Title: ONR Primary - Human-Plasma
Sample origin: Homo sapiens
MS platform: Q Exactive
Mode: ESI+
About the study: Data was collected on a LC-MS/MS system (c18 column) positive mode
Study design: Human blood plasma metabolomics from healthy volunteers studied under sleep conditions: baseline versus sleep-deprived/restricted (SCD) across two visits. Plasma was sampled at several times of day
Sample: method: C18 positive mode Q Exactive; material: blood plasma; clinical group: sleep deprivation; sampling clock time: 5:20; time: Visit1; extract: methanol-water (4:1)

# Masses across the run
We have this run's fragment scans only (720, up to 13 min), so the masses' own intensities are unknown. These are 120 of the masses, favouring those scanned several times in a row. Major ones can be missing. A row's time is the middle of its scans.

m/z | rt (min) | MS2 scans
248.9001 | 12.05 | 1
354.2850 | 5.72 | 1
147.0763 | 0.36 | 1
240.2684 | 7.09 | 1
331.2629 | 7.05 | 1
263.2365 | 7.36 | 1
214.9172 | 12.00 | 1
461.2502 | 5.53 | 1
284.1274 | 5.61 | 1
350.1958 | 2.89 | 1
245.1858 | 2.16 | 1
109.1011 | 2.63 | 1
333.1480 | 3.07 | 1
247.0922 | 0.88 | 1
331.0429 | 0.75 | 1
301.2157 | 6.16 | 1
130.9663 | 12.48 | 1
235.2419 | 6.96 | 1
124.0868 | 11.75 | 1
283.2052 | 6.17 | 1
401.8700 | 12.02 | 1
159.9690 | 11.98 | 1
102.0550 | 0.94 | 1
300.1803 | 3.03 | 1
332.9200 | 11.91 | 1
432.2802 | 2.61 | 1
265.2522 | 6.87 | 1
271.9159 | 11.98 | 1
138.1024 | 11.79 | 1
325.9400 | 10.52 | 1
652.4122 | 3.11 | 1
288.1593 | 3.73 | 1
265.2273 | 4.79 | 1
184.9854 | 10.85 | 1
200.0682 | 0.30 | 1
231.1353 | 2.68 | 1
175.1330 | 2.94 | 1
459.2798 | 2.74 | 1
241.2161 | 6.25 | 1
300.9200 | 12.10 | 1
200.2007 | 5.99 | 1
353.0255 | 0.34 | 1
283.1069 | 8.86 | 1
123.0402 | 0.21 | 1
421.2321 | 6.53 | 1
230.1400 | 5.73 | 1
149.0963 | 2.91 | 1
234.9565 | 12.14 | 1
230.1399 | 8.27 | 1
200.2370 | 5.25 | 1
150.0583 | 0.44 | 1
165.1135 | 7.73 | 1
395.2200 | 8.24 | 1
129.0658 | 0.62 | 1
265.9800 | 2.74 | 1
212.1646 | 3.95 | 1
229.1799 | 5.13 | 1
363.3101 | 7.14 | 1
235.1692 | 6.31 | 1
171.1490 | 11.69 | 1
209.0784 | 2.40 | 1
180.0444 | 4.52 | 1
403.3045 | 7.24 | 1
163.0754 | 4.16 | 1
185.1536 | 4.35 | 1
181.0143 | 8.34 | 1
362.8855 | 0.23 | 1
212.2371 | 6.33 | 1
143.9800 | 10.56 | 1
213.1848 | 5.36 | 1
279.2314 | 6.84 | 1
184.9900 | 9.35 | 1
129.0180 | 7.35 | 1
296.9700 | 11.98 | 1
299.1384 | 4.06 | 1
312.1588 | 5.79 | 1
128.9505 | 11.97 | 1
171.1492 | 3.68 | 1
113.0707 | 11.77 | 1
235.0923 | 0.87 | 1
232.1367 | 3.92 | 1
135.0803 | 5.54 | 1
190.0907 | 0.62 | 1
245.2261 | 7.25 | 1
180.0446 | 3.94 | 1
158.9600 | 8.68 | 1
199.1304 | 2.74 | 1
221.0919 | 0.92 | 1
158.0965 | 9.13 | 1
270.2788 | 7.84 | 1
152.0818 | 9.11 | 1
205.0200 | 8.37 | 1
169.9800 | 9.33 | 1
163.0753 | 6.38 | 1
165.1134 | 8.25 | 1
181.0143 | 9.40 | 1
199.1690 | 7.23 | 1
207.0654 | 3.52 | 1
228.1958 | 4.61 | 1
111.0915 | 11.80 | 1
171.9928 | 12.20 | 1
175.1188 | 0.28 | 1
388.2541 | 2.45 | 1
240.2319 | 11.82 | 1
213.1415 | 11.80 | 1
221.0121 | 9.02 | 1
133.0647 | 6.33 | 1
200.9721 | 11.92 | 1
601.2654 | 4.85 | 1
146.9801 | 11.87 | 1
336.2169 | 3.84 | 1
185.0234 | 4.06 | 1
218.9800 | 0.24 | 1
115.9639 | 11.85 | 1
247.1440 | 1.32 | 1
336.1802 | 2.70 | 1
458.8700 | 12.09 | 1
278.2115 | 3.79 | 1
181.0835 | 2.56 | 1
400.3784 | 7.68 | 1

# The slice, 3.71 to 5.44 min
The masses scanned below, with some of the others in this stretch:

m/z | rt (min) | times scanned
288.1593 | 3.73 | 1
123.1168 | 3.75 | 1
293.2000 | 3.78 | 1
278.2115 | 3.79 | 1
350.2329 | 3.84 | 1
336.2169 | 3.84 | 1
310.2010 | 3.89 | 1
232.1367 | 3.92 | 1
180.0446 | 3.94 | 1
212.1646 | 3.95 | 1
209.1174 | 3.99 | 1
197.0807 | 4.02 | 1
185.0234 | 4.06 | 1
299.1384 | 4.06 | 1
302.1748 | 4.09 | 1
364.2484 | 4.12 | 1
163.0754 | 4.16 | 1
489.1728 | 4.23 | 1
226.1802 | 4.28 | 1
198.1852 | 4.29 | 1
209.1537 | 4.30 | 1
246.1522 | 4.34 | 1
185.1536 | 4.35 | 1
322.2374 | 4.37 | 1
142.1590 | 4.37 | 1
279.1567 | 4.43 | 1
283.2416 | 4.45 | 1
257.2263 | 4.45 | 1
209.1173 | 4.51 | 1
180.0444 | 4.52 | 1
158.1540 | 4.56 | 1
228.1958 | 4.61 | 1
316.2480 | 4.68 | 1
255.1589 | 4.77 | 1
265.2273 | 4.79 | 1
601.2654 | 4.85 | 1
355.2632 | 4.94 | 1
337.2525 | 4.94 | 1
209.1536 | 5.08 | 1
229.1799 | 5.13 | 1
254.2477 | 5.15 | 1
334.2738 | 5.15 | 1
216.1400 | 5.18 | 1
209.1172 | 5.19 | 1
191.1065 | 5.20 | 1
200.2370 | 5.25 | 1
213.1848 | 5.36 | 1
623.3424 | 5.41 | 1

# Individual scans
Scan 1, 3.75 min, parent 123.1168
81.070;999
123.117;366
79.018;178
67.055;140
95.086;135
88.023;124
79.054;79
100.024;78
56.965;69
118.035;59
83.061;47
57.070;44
Ion formula C9H15+; adduct and structure open.
Assigned peaks:
  123.117 C9H15+ (precursor)
  95.086 C7H11+
  81.070 C6H9+
  79.054 C6H7+
  67.055 C5H7+
  57.070 C4H9+

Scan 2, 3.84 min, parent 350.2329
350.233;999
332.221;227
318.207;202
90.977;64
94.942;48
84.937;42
Ion formula C20H32NO4+; adduct and structure open.
Assigned peaks:
  350.233 C20H32NO4+ (precursor)
  332.221 C20H30NO3+
  318.207 C19H28NO3+

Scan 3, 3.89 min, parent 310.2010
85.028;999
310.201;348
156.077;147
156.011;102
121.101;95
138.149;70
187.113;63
Ion formula C17H28NO4+; adduct and structure open. Likely class: Fatty Acyls.
Assigned peaks:
  310.201 C17H28NO4+ (precursor)
  121.101 C9H13+
  85.028 C4H5O2+

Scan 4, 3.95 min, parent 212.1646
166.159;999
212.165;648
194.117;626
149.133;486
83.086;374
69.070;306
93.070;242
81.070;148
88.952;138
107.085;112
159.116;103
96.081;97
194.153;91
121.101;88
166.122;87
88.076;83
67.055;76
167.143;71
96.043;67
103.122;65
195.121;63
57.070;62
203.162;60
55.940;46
Ion formula C12H22NO2+; adduct and structure open.
Assigned peaks:
  212.165 C12H22NO2+ (precursor)
  194.153 C12H20NO+
  167.143 C11H19O+
  166.159 C11H20N+
  166.122 C10H16NO+
  159.116 C12H15+
  149.133 C11H17+
  121.101 C9H13+
  107.085 C8H11+
  96.081 C6H10N+
  96.043 C5H6NO+
  93.070 C7H9+
  88.076 C4H10NO+
  83.086 C6H11+
  81.070 C6H9+
  69.070 C5H9+
  67.055 C5H7+
  57.070 C4H9+

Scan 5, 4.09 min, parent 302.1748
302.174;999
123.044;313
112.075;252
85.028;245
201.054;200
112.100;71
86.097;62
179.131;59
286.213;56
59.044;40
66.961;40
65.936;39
Tentative composition C18H24NO3+.
Ranked candidates for C18H23NO3 [M+H]+:
  0.16 O=C(C=CC=CCCc1ccc(O)c(O)c1)N1CCCCC1 (in silico)
  0.84 not listed
Assigned peaks:
  302.174 C18H24NO3+ (precursor)
  201.054 C12H9O3+
  179.131 C11H17NO+•
  123.044 C7H7O2+
  112.075 C6H10NO+
  86.097 C5H12N+
  85.028 C4H5O2+

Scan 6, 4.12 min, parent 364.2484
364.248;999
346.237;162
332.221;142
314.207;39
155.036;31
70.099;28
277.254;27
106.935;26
Likely formula C21H33NO4 ([M+H]+, ion C21H34NO4+). Likely class: Prenol lipids.
Ranked candidates for C21H33NO4 [M+H]+:
  0.06 CCN1CC2CCC(OC)C34C2CC(C13)C1(O)CC(O)C2CC4C1C2O (in silico)
  0.05 COC1CC2(O)C3CC4C5(C)CCC(O)C4(C4CC1C(O)C42)C3N(C)C5 (in silico)
  0.89 not listed
Assigned peaks:
  364.248 C21H34NO4+ (precursor)
  346.237 C21H32NO3+
  332.221 C20H30NO3+

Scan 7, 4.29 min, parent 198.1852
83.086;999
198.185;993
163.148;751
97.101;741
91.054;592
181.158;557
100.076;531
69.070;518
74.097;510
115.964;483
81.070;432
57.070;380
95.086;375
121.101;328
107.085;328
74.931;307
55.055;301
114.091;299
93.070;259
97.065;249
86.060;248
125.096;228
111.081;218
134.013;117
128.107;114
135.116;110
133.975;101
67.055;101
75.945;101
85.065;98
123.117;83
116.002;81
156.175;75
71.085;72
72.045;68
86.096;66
Ion formula C12H24NO+; adduct and structure open. Likely class: Fatty Acyls.
Ranked candidates for C12H25NO2 [M+H-H2O]+:
  0.07 3-hydroxydodecanamide, CCCCCCCCCC(O)CC(N)=O
  0.03 CCCCCCC(O)CCCCC(N)=O (in silico)
  0.90 not listed
Assigned peaks:
  198.185 C12H24NO+ (precursor)
  181.158 C12H21O+
  163.148 C12H19+
  156.175 C10H22N+
  135.116 C10H15+
  128.107 C7H14NO+
  125.096 C8H13O+
  123.117 C9H15+
  121.101 C9H13+
  114.091 C6H12NO+
  111.081 C7H11O+
  107.085 C8H11+
  100.076 C5H10NO+
  97.101 C7H13+
  97.065 C6H9O+
  95.086 C7H11+
  93.070 C7H9+
  91.054 C7H7+
  86.096 C5H12N+
  86.060 C4H8NO+
  85.065 C5H9O+
  83.086 C6H11+
  81.070 C6H9+
  74.097 C4H12N+
  72.045 C3H6NO+
  71.085 C5H11+
  69.070 C5H9+
  67.055 C5H7+
  57.070 C4H9+
  55.055 C4H7+

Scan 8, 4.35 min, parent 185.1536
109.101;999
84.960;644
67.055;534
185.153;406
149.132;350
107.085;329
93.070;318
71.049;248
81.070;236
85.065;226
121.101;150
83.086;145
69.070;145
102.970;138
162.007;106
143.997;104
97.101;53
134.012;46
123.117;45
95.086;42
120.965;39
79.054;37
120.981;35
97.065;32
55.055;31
Ion formula C11H21O2+; adduct and structure open.
Ranked candidates:
  0.11 undecane-2,10-dione, CC(=O)CCCCCCCC(C)=O as [M+H]+
  0.04 4,6-dihydroxy-9-methyldecan-2-one, CC(=O)CC(O)CC(O)CCC(C)C as [M+H-H2O]+
  0.85 not listed
Assigned peaks:
  185.153 C11H21O2+ (precursor)
  149.132 C11H17+
  123.117 C9H15+
  121.101 C9H13+
  109.101 C8H13+
  107.085 C8H11+
  97.101 C7H13+
  95.086 C7H11+
  93.070 C7H9+
  85.065 C5H9O+
  83.086 C6H11+
  81.070 C6H9+
  71.049 C4H7O+
  69.070 C5H9+
  67.055 C5H7+

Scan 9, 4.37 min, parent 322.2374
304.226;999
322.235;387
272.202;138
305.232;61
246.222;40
Likely formula C19H31NO3 ([M+H]+, ion C19H32NO3+).
Assigned peaks:
  322.235 C19H32NO3+ (precursor)
  304.226 C19H30NO2+
  272.202 C18H26NO+
  246.222 C17H28N+

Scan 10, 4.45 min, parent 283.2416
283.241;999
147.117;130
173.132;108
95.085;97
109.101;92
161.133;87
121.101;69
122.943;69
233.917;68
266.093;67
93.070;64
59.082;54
Ion formula C21H31+; adduct and structure open.
Assigned peaks:
  283.241 C21H31+ (precursor)
  173.132 C13H17+
  161.133 C12H17+
  147.117 C11H15+
  121.101 C9H13+
  109.101 C8H13+
  95.085 C7H11+
  93.070 C7H9+

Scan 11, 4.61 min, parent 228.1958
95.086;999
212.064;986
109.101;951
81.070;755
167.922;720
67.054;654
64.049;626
Ion formula C13H26NO2+; adduct and structure open.
Assigned peaks:
  109.101 C8H13+
  95.086 C7H11+
  81.070 C6H9+
  67.054 C5H7+

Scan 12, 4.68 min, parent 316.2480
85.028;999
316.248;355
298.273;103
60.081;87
Ion formula C17H34NO4+; adduct and structure open. Likely class: Fatty Acyls.
Assigned peaks:
  316.248 C17H34NO4+ (precursor)
  85.028 C4H5O2+
  60.081 C3H10N+

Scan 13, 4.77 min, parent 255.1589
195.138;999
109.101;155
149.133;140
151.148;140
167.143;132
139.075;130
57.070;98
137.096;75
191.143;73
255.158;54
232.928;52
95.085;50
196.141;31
Likely formula C14H22O4 ([M+H]+, ion C14H23O4+).
Assigned peaks:
  255.158 C14H23O4+ (precursor)
  195.138 C12H19O2+
  191.143 C13H19O+
  167.143 C11H19O+
  151.148 C11H19+
  149.133 C11H17+
  139.075 C8H11O2+
  137.096 C9H13O+
  109.101 C8H13+
  95.085 C7H11+
  57.070 C4H9+

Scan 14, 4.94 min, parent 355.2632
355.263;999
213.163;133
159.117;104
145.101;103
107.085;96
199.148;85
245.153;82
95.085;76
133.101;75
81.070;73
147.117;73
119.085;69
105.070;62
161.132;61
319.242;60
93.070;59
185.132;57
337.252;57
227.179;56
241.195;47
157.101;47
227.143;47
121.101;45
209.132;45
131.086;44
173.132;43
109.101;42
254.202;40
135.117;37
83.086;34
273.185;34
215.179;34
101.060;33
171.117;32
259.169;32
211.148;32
Ion formula C24H35O2+; adduct and structure open. Likely class: Steroids and steroid derivatives.
Assigned peaks:
  355.263 C24H35O2+ (precursor)
  337.252 C24H33O+
  319.242 C24H31+
  273.185 C18H25O2+
  259.169 C17H23O2+
  254.202 C19H26+•
  245.153 C16H21O2+
  241.195 C18H25+
  227.179 C17H23+
  227.143 C16H19O+
  215.179 C16H23+
  213.163 C16H21+
  211.148 C16H19+
  209.132 C16H17+
  199.148 C15H19+
  185.132 C14H17+
  173.132 C13H17+
  171.117 C13H15+
  161.132 C12H17+
  159.117 C12H15+
  157.101 C12H13+
  147.117 C11H15+
  145.101 C11H13+
  135.117 C10H15+
  133.101 C10H13+
  131.086 C10H11+
  121.101 C9H13+
  119.085 C9H11+
  109.101 C8H13+
  107.085 C8H11+
  105.070 C8H9+
  101.060 C5H9O2+
  95.085 C7H11+
  93.070 C7H9+
  83.086 C6H11+
  81.070 C6H9+

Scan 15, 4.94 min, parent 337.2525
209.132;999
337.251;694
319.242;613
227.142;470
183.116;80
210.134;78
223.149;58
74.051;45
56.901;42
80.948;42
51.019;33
Tentative composition C24H33O+.
Assigned peaks:
  337.251 C24H33O+ (precursor)
  319.242 C24H31+
  227.142 C16H19O+
  209.132 C16H17+
  183.116 C14H15+

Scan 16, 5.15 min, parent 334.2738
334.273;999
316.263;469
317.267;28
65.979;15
Ion formula C21H36NO2+; adduct and structure open.
Ranked candidates for C21H35NO2 [M+H]+:
  0.07 Preubetain H, CC(O)CCCCCCCC1CC(O)C(Cc2ccccc2)N1C
  0.04 CC(O)C1CCC2C3CCC4N(C)C(=O)CCC4(C)C3CCC12C
  0.04 Preubetain I, CCC(O)CCCCCCC1CC(O)C(Cc2ccccc2)N1C
  0.85 not listed
Assigned peaks:
  334.273 C21H36NO2+ (precursor)
  316.263 C21H34NO+

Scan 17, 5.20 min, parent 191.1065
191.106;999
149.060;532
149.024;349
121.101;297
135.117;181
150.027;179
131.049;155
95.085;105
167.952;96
Ion formula C12H15O2+; adduct and structure open.
Assigned peaks:
  191.106 C12H15O2+ (precursor)
  149.060 C9H9O2+
  135.117 C10H15+
  131.049 C9H7O+
  121.101 C9H13+
  95.085 C7H11+

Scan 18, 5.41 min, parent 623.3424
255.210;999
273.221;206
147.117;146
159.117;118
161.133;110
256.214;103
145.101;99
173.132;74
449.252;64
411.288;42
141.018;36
Likely formula C33H50O11 ([M+H]+, ion C33H51O11+). Likely class: Steroids and steroid derivatives.
Ranked candidates for C33H50O11 [M+H]+:
  0.14 CC1C2C(CC3C4CCC5CC(OC6OC(C(=O)O)C(O)C(O)C6O)CCC5(C)C4CCC32C)OC12CCC(C(=O)O)CO2 (in silico)
  0.86 not listed
Assigned peaks:
  449.252 C25H37O7+
  411.288 C27H39O3+
  273.221 C19H29O+
  255.210 C19H27+
  173.132 C13H17+
  161.133 C12H17+
  159.117 C12H15+
  147.117 C11H15+
  145.101 C11H13+

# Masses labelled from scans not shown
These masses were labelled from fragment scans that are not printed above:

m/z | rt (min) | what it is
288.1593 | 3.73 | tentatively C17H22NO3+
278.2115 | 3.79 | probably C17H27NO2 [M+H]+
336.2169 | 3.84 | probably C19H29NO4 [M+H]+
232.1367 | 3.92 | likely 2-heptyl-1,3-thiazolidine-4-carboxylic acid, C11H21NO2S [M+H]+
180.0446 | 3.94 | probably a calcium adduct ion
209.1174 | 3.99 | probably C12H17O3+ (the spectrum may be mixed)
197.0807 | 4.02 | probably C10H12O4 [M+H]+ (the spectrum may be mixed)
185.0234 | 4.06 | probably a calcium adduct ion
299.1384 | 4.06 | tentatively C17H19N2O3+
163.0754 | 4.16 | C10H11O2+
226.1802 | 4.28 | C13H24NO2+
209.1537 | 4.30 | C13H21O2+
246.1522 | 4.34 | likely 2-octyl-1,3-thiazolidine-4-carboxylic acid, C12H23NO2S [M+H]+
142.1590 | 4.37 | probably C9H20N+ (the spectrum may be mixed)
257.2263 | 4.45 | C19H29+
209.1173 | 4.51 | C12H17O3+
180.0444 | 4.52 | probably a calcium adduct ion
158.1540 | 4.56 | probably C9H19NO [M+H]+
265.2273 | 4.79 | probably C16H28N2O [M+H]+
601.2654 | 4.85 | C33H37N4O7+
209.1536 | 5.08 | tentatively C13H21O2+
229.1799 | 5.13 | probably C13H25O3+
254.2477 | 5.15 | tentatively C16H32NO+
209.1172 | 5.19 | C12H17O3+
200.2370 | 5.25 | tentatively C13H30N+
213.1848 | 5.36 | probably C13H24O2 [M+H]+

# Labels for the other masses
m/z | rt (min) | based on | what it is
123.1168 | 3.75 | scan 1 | C9H15+
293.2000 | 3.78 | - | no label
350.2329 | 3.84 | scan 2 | C20H32NO4+
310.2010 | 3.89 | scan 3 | C17H28NO4+
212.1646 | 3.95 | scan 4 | C12H22NO2+
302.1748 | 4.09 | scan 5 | tentatively C18H24NO3+
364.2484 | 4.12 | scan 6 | probably C21H33NO4 [M+H]+
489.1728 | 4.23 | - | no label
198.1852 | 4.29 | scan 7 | C12H24NO+
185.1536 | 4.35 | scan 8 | C11H21O2+
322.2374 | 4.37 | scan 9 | probably C19H31NO3 [M+H]+
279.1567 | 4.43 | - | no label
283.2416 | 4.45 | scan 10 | C21H31+
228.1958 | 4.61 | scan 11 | C13H26NO2+
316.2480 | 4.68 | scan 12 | C17H34NO4+
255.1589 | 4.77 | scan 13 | probably C14H22O4 [M+H]+
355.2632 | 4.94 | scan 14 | C24H35O2+
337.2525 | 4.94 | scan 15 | tentatively C24H33O+
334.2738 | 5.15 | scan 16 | C21H36NO2+
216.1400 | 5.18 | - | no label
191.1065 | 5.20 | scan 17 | C12H15O2+
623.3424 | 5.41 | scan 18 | probably C33H50O11 [M+H]+